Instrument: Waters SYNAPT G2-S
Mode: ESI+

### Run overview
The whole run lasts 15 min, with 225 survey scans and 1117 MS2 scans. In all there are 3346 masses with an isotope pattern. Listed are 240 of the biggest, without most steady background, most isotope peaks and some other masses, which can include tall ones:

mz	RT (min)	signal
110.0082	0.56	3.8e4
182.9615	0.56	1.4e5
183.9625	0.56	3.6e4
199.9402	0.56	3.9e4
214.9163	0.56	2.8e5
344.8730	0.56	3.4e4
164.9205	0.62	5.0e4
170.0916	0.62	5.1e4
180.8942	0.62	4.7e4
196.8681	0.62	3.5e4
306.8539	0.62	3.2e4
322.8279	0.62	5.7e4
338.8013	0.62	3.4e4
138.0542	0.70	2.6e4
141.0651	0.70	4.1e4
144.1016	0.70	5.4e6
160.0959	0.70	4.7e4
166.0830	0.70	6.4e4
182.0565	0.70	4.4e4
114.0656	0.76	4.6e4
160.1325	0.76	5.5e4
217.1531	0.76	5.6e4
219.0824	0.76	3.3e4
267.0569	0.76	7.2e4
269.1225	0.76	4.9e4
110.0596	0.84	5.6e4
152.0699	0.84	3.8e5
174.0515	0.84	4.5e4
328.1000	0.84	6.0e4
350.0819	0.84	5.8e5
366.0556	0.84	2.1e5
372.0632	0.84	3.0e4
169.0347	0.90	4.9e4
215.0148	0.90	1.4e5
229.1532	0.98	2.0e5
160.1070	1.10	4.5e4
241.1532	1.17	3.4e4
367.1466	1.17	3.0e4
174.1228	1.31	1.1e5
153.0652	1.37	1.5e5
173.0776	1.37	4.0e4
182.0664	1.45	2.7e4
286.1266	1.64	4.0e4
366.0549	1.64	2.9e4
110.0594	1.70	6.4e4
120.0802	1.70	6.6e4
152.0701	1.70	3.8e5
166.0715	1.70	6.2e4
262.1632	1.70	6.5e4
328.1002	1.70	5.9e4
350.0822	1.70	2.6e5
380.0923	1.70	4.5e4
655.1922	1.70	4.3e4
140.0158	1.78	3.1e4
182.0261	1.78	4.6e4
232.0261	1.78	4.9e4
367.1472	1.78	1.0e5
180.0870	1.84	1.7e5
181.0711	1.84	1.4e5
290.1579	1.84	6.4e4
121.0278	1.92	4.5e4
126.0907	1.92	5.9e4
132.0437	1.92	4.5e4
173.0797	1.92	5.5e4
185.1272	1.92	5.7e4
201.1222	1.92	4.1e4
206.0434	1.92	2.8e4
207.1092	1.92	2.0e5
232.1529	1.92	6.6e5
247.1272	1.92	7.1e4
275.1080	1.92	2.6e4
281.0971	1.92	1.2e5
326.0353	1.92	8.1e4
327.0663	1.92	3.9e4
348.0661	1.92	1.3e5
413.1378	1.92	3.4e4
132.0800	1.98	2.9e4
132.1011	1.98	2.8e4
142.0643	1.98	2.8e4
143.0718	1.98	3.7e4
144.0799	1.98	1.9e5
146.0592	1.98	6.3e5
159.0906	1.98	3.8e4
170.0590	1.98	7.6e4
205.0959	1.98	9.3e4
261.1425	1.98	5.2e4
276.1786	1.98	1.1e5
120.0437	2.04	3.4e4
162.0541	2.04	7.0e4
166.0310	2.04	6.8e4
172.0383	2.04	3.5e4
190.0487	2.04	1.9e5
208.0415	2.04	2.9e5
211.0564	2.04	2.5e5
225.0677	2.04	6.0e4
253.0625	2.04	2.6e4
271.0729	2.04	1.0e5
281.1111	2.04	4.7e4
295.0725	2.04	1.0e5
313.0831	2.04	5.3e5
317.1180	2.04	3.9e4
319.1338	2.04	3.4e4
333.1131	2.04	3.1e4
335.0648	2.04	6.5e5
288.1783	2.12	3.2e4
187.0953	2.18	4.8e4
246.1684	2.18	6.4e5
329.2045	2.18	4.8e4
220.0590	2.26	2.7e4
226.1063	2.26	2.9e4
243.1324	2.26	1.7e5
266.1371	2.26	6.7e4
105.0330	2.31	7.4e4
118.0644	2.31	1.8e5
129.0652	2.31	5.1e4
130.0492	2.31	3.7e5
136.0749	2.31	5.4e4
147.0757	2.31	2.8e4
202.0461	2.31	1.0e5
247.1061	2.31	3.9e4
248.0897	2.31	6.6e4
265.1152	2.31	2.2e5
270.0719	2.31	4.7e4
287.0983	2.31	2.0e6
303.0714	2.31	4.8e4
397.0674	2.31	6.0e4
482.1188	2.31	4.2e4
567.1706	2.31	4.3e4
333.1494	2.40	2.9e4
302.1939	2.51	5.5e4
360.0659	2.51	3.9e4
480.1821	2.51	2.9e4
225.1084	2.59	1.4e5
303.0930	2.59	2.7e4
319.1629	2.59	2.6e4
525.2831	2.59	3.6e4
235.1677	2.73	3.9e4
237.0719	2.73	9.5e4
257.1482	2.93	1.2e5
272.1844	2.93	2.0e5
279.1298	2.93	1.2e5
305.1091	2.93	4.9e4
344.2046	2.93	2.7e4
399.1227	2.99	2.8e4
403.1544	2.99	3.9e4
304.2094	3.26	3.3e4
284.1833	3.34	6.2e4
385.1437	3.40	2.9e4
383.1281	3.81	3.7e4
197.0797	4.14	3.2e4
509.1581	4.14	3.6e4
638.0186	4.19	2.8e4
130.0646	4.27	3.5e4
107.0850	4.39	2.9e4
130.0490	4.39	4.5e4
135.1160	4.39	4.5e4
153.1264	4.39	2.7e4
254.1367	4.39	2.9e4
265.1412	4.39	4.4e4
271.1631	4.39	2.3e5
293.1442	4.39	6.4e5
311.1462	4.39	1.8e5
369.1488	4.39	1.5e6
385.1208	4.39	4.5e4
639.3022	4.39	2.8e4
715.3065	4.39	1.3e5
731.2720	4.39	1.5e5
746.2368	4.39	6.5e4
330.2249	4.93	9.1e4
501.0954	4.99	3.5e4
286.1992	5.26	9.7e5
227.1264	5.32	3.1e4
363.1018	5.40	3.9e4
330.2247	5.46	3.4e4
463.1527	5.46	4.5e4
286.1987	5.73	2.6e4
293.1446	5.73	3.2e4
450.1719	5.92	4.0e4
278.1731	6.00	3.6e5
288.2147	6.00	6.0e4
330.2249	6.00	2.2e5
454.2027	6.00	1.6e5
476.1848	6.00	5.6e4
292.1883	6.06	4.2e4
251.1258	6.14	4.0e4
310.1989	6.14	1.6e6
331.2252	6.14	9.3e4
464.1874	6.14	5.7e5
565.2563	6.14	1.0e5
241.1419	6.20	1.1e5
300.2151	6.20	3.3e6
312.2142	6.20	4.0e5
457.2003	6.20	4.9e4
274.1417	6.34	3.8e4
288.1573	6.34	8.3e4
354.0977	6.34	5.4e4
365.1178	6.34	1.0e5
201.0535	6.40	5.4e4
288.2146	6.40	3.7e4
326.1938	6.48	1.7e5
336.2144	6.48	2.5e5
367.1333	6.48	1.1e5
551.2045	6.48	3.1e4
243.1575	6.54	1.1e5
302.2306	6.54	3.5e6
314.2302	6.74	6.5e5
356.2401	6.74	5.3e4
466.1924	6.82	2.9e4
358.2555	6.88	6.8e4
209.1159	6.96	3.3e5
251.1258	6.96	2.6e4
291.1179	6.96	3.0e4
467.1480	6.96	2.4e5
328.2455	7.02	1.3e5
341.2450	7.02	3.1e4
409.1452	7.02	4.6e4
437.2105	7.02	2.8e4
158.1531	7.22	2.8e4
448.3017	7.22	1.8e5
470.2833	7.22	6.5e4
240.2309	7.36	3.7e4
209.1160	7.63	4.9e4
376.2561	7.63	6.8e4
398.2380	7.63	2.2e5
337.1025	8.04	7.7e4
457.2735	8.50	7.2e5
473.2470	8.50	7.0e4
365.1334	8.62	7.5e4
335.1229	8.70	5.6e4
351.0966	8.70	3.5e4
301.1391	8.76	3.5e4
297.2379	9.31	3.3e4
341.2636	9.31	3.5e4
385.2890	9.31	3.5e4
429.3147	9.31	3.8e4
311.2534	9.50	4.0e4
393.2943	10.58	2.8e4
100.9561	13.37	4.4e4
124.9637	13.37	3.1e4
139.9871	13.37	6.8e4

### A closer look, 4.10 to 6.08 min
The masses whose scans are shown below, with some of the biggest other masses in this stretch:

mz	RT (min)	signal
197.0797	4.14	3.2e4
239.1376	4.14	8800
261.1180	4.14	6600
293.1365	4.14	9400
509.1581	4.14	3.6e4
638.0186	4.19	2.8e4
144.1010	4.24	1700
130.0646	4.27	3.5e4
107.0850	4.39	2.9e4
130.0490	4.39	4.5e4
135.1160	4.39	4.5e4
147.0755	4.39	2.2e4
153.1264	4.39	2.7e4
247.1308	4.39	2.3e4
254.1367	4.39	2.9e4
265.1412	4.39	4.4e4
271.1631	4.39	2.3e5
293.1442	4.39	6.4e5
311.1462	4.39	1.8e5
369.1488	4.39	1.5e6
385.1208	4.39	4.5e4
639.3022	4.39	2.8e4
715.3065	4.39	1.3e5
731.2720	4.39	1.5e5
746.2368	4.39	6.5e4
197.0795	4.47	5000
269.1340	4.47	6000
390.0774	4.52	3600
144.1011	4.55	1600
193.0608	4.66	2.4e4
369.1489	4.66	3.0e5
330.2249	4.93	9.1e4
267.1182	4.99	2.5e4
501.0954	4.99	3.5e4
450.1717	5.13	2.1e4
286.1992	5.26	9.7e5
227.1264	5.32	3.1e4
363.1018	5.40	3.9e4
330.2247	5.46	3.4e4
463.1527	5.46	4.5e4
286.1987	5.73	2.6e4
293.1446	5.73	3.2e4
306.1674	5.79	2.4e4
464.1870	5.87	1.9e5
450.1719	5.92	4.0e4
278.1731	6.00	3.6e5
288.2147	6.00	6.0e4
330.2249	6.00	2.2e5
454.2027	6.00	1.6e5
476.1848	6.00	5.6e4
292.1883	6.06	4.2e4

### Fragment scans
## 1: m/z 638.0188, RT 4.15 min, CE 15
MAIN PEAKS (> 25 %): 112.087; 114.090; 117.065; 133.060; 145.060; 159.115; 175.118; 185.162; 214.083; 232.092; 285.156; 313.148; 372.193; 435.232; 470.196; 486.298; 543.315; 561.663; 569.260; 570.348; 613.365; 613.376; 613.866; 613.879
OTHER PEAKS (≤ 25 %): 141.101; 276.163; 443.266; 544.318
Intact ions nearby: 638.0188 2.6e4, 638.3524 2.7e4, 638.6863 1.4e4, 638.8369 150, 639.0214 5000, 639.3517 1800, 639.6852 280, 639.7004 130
Small ions: 145.060 C5H9N2O3+, 117.065 C4H9N2O2+. The spectrum may be mixed.

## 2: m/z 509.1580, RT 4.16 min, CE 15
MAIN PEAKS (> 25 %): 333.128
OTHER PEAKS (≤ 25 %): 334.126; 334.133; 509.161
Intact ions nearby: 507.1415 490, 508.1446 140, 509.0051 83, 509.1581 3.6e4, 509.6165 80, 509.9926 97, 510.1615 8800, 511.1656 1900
Ion formula probably C22H30NaO12+. Estimated probability 0.85.
Peak formulas, by exact mass: 509.161 C22H30NaO12+ precursor; 333.128 C16H22NaO6+

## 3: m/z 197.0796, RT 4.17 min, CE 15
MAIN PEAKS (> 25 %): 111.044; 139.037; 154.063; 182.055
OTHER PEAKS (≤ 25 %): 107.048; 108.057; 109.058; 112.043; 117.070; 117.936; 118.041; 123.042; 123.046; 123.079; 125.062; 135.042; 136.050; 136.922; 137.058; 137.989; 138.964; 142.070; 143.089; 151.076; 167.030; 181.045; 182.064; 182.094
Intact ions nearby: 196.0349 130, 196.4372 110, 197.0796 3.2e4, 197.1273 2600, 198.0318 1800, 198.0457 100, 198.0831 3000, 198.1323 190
Composition C10H13O4+; not identified further. Estimated probability 0.93.
Ranked candidates for C10H12O4 [M+H]+: p-Benzoquinone, 2,5-dimethoxy-3,6-dimethyl-, COC1=C(C)C(=O)C(OC)=C(C)C1=O, p=0.10; 2,4,5-Trimethoxybenzaldehyde, COc1cc(OC)c(OC)cc1C=O, p=0.05; 4,5-dimethoxy-3,6-dimethylcyclohexa-3,5-diene-1,2-dione, COC1=C(C)C(=O)C(=O)C(C)=C1OC, p=0.05; Aurantiogliocladin, COC1=C(OC)C(=O)C(C)=C(C)C1=O, p=0.04; not listed, p=0.76
Peak formulas, by exact mass: 151.076 C9H11O2+ (loss of CH2O2); 123.079 C8H11O+ (loss of C2H2O3); 117.070 C9H9+ (loss of CH4O4); 111.044 C6H7O2+ (loss of C4H6O2); 107.048 C7H7O+ (loss of C3H6O3)

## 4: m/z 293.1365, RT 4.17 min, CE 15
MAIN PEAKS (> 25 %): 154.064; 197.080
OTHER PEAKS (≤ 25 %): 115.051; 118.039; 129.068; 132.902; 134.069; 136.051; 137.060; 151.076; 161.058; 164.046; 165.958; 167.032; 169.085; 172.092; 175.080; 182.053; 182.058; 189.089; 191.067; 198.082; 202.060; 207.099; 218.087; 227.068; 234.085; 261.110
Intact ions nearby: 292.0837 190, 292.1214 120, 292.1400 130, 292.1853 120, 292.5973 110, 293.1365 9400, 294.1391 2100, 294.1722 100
Ion formula probably C16H21O5+. A better scan would help confirm this. Estimated probability 0.79.
Peak formulas, by exact mass: 197.080 C10H13O4+ (loss of C6H8O); 169.085 C9H13O3+; 151.076 C9H11O2+; 137.060 C8H9O2+

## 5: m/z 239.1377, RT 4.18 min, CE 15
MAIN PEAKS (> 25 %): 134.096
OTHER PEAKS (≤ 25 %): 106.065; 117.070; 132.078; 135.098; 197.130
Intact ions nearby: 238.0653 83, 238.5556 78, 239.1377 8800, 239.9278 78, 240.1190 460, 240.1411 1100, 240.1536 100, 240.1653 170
Likely formula C12H18N2O3 ([M+H]+, ion C12H19N2O3+). Estimated probability 0.94.
Ranked candidates for C12H18N2O3 [M+H]+: CC(=O)NC(CCCCn1cccc1)C(=O)O (in silico), p=0.21; not listed, p=0.79
Peak formulas, by exact mass: 197.130 C10H17N2O2+ (loss of C2H2O); 134.096 C9H12N+; 117.070 C9H9+; 106.065 C7H8N+

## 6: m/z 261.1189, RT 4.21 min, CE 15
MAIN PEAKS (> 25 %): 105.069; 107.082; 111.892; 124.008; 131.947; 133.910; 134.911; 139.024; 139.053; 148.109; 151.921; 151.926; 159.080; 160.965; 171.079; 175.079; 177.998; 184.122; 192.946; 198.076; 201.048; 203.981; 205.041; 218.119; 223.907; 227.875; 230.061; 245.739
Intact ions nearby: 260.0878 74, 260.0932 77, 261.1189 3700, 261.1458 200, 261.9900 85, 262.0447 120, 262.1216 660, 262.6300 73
Appears at about the same time as scan 5, and together they fit one molecule, C12H18N2O3, as [M+H]+ there and [M+Na]+ here. The ion is then C12H18N2NaO3+.

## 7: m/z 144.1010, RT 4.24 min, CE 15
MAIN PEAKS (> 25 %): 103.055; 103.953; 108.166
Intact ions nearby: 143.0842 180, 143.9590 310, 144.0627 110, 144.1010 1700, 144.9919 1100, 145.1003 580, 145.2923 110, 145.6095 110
Ion formula probably C7H14NO2+. A better scan would help confirm this. Some main peaks are unassigned, so the spectrum may be mixed. The spectrum may be mixed.

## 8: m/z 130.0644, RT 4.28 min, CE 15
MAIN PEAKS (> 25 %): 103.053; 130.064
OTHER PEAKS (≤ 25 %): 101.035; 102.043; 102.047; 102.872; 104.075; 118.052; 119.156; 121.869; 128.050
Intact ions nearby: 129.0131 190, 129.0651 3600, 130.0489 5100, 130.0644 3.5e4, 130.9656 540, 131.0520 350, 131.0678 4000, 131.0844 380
Composition C9H8N+; not identified further.

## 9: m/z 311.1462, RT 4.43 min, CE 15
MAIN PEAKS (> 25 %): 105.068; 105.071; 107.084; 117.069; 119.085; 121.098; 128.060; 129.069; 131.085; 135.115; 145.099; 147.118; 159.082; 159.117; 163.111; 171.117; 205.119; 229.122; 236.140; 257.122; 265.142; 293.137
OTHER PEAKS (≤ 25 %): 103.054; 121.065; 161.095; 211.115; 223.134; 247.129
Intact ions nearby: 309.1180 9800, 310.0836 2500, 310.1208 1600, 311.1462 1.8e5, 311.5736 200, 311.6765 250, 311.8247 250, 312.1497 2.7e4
Likely formula C16H22O6 ([M+H]+, ion C16H23O6+). A better scan would help confirm this. Estimated probability 0.71.
Peak formulas, by exact mass: 293.137 C16H21O5+ (loss of H2O); 265.142 C15H21O4+ (loss of CH2O2); 229.122 C15H17O2+; 223.134 C13H19O3+ (loss of C3H4O3); 171.117 C13H15+; 163.111 C11H15O+; 161.095 C11H13O+; 159.117 C12H15+; 159.082 C11H11O+; 147.118 C11H15+; 131.085 C10H11+; 129.069 C10H9+; 121.065 C8H9O+; 119.085 C9H11+; 117.069 C9H9+; 107.084 C8H11+; 105.071 C8H9+; 103.054 C8H7+

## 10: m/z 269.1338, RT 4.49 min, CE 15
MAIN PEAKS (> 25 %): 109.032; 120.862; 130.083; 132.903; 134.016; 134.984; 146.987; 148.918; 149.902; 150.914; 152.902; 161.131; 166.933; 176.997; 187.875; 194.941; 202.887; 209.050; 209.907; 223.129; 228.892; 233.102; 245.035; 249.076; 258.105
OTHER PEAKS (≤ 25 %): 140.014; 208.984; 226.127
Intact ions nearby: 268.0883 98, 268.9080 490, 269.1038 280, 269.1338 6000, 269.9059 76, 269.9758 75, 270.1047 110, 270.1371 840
Losses from the precursor: HNCO to 226.127, CH2O2 to 223.129.

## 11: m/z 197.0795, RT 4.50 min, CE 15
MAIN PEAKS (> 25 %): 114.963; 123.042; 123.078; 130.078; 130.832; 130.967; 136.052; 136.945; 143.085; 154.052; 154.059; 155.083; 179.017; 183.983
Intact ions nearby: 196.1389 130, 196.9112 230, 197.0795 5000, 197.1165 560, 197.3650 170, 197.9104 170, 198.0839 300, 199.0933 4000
Composition C10H13O4+; not identified further. A better scan would help confirm this. Some main peaks are unassigned, so the spectrum may be mixed.

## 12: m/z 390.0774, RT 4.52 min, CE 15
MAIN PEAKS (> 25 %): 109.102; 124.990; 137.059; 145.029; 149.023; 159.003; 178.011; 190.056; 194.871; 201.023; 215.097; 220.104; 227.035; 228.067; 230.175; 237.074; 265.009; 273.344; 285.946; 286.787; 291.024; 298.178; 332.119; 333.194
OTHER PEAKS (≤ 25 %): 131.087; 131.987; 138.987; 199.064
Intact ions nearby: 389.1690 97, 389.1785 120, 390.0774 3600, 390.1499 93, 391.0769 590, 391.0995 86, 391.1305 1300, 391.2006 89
Small ions: 131.087 C10H11+, 109.102 C8H13+.

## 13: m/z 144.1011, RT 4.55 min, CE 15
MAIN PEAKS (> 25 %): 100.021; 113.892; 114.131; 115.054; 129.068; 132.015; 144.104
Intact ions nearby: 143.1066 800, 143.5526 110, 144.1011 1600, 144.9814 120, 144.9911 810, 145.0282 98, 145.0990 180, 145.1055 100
Composition C7H14NO2+; not identified further. A better scan would help confirm this. Some main peaks are unassigned, so the spectrum may be mixed. The spectrum may be mixed.

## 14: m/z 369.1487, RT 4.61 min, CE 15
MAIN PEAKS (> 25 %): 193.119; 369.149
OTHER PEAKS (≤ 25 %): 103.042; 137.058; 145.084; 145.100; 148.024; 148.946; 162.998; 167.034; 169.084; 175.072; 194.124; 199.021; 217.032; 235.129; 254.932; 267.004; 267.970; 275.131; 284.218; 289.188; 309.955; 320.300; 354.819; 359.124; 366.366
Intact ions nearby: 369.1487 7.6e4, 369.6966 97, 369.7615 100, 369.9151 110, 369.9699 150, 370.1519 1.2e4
Ion formula probably C16H26NaO8+. A better scan would help confirm this. Estimated probability 0.81.
Peak formulas, by exact mass: 369.149 C16H26NaO8+ precursor; 217.032 C6H10NaO7+; 199.021 C6H8NaO6+; 193.119 C10H18NaO2+; 137.058 C6H10NaO2+

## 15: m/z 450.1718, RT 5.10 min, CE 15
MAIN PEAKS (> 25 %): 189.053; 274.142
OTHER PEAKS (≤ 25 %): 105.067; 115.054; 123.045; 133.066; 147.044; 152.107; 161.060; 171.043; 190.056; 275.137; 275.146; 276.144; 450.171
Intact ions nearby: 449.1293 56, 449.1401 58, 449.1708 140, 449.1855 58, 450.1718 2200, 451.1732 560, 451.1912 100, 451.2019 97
Likely formula C22H27NO9 ([M+H]+, ion C22H28NO9+). Estimated probability 0.98.
Ranked candidates for C22H27NO9 [M+H]+: O=C(O)C1OC(Oc2cc(C=CC=CC(=O)N3CCCCC3)ccc2O)C(O)C(O)C1O, p=0.17; O=C(O)C1OC(Oc2ccc(C=CC=CC(=O)N3CCCCC3)cc2O)C(O)C(O)C1O (in silico), p=0.06; not listed, p=0.77
Peak formulas, by exact mass: 450.171 C22H28NO9+ precursor; 189.053 C11H9O3+; 171.043 C11H7O2+; 161.060 C10H9O2+; 152.107 C9H14NO+; 147.044 C9H7O2+; 133.066 C9H9O+; 123.045 C7H7O2+; 115.054 C9H7+

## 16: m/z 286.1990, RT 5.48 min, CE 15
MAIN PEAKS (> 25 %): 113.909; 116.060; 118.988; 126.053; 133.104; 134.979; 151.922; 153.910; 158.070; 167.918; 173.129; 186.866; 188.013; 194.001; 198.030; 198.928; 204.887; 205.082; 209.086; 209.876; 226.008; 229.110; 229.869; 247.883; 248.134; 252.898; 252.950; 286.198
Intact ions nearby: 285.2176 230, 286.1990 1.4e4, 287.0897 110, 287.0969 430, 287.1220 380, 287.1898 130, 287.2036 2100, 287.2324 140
Ion formula probably C15H28NO4+. A better scan would help confirm this. Some main peaks are unassigned, so the spectrum may be mixed.

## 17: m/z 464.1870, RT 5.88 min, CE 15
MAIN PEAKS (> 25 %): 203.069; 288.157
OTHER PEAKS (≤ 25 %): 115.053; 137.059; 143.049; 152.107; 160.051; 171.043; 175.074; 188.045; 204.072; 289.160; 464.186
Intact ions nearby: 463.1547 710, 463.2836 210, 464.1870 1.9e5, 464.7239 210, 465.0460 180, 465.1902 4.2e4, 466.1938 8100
Composition C23H30NO9+; not identified further. Estimated probability 1.00.
Peak formulas, by exact mass: 203.069 C12H11O3+; 175.074 C11H11O2+; 171.043 C11H7O2+; 143.049 C10H7O+; 137.059 C8H9O2+; 115.053 C9H7+

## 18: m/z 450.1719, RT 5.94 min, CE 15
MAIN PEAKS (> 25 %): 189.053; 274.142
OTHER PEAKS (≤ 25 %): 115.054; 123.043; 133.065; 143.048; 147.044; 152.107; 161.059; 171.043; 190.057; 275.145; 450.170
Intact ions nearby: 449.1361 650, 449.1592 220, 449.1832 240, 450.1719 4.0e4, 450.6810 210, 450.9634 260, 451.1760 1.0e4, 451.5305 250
Composition C22H28NO9+; not identified further. Estimated probability 0.99. Class: Organooxygen compounds.
Peak formulas, by exact mass: 189.053 C11H9O3+; 161.059 C10H9O2+; 152.107 C9H14NO+; 147.044 C9H7O2+; 133.065 C9H9O+; 123.043 C7H7O2+; 115.054 C9H7+

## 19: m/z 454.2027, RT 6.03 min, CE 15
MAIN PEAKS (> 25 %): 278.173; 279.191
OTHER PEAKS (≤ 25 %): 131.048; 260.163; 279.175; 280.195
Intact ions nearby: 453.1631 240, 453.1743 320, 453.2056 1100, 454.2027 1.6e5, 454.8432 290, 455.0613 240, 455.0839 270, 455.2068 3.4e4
Composition C22H32NO9+; not identified further. Estimated probability 0.97.

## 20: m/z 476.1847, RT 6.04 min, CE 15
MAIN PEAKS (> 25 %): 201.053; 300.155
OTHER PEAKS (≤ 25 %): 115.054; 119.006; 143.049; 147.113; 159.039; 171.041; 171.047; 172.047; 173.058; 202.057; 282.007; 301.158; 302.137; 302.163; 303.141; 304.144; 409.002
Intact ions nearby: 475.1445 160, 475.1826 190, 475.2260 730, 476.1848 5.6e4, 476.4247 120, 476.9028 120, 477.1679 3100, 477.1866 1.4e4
Likely formula C22H31NO9 ([M+Na]+, ion C22H31NNaO9+). Another ion of the same compound would help confirm this. Estimated probability 0.83.
Peak formulas, by exact mass: 303.141 C12H24NaO7+; 173.058 C9H10NaO2+; 171.041 C9H8NaO2+; 143.049 C10H7O+; 115.054 C9H7+

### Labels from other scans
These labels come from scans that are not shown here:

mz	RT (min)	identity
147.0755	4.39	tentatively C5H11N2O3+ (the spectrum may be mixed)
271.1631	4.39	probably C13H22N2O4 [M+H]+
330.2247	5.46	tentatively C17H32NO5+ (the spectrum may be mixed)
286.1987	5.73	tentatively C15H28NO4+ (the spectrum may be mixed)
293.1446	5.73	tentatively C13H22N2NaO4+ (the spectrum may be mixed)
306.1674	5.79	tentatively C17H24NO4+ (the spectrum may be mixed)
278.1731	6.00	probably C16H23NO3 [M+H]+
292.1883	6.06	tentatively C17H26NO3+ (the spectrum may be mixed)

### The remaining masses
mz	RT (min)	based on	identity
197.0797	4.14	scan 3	C10H13O4+
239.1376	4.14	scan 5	probably C12H18N2O3 [M+H]+
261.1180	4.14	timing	probably [M+Na]+ of the molecule that gives 239.1376 (C12H18N2O3)
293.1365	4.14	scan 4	tentatively C16H21O5+
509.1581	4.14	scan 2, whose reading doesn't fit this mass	no label
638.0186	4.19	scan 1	no label
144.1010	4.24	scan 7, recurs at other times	tentatively C7H14NO2+ (the spectrum may be mixed) (perhaps background, or a peak's tail)
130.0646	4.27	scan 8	probably C9H8N+
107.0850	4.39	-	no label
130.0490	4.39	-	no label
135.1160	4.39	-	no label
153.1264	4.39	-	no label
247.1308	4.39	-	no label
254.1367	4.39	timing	probably [M+H-NH3]+ of the molecule that gives 271.1631 (C13H22N2O4)
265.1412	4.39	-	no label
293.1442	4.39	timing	probably [M+Na]+ of the molecule that gives 271.1631 (C13H22N2O4)
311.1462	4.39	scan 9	probably C16H22O6 [M+H]+
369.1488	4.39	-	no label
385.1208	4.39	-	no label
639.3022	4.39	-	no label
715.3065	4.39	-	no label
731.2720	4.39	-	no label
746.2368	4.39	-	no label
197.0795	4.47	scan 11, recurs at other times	probably C10H13O4+ (the spectrum may be mixed) (perhaps background, or a peak's tail)
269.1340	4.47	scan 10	no label
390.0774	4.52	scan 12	no label
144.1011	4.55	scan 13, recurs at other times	probably C7H14NO2+ (the spectrum may be mixed) (perhaps background, or a peak's tail)
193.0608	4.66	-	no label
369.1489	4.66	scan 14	tentatively C16H26NaO8+
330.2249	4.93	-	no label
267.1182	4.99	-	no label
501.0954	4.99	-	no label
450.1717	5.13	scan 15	probably C22H27NO9 [M+H]+
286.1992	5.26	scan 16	tentatively C15H28NO4+ (the spectrum may be mixed)
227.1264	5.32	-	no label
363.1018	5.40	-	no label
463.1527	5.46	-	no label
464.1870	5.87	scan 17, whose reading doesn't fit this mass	no label
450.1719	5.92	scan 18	C22H28NO9+
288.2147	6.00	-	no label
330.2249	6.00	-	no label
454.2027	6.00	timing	probably [M+H]+ of the molecule that gives 476.1848 (C22H31NO9)
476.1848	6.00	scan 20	probably C22H31NO9 [M+Na]+

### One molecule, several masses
- At 4.14 min, 2 masses probably come from one molecule, C12H18N2O3: 239.1376 [M+H]+ and 261.1180 [M+Na]+.
- At 4.39 min, 3 masses probably come from one molecule, C13H22N2O4: 271.1631 [M+H]+, 293.1442 [M+Na]+ and 254.1367 [M+H-NH3]+.
- At 6.00 min, 2 masses probably come from one molecule, C22H31NO9: 476.1848 [M+Na]+ and 454.2027 [M+H]+.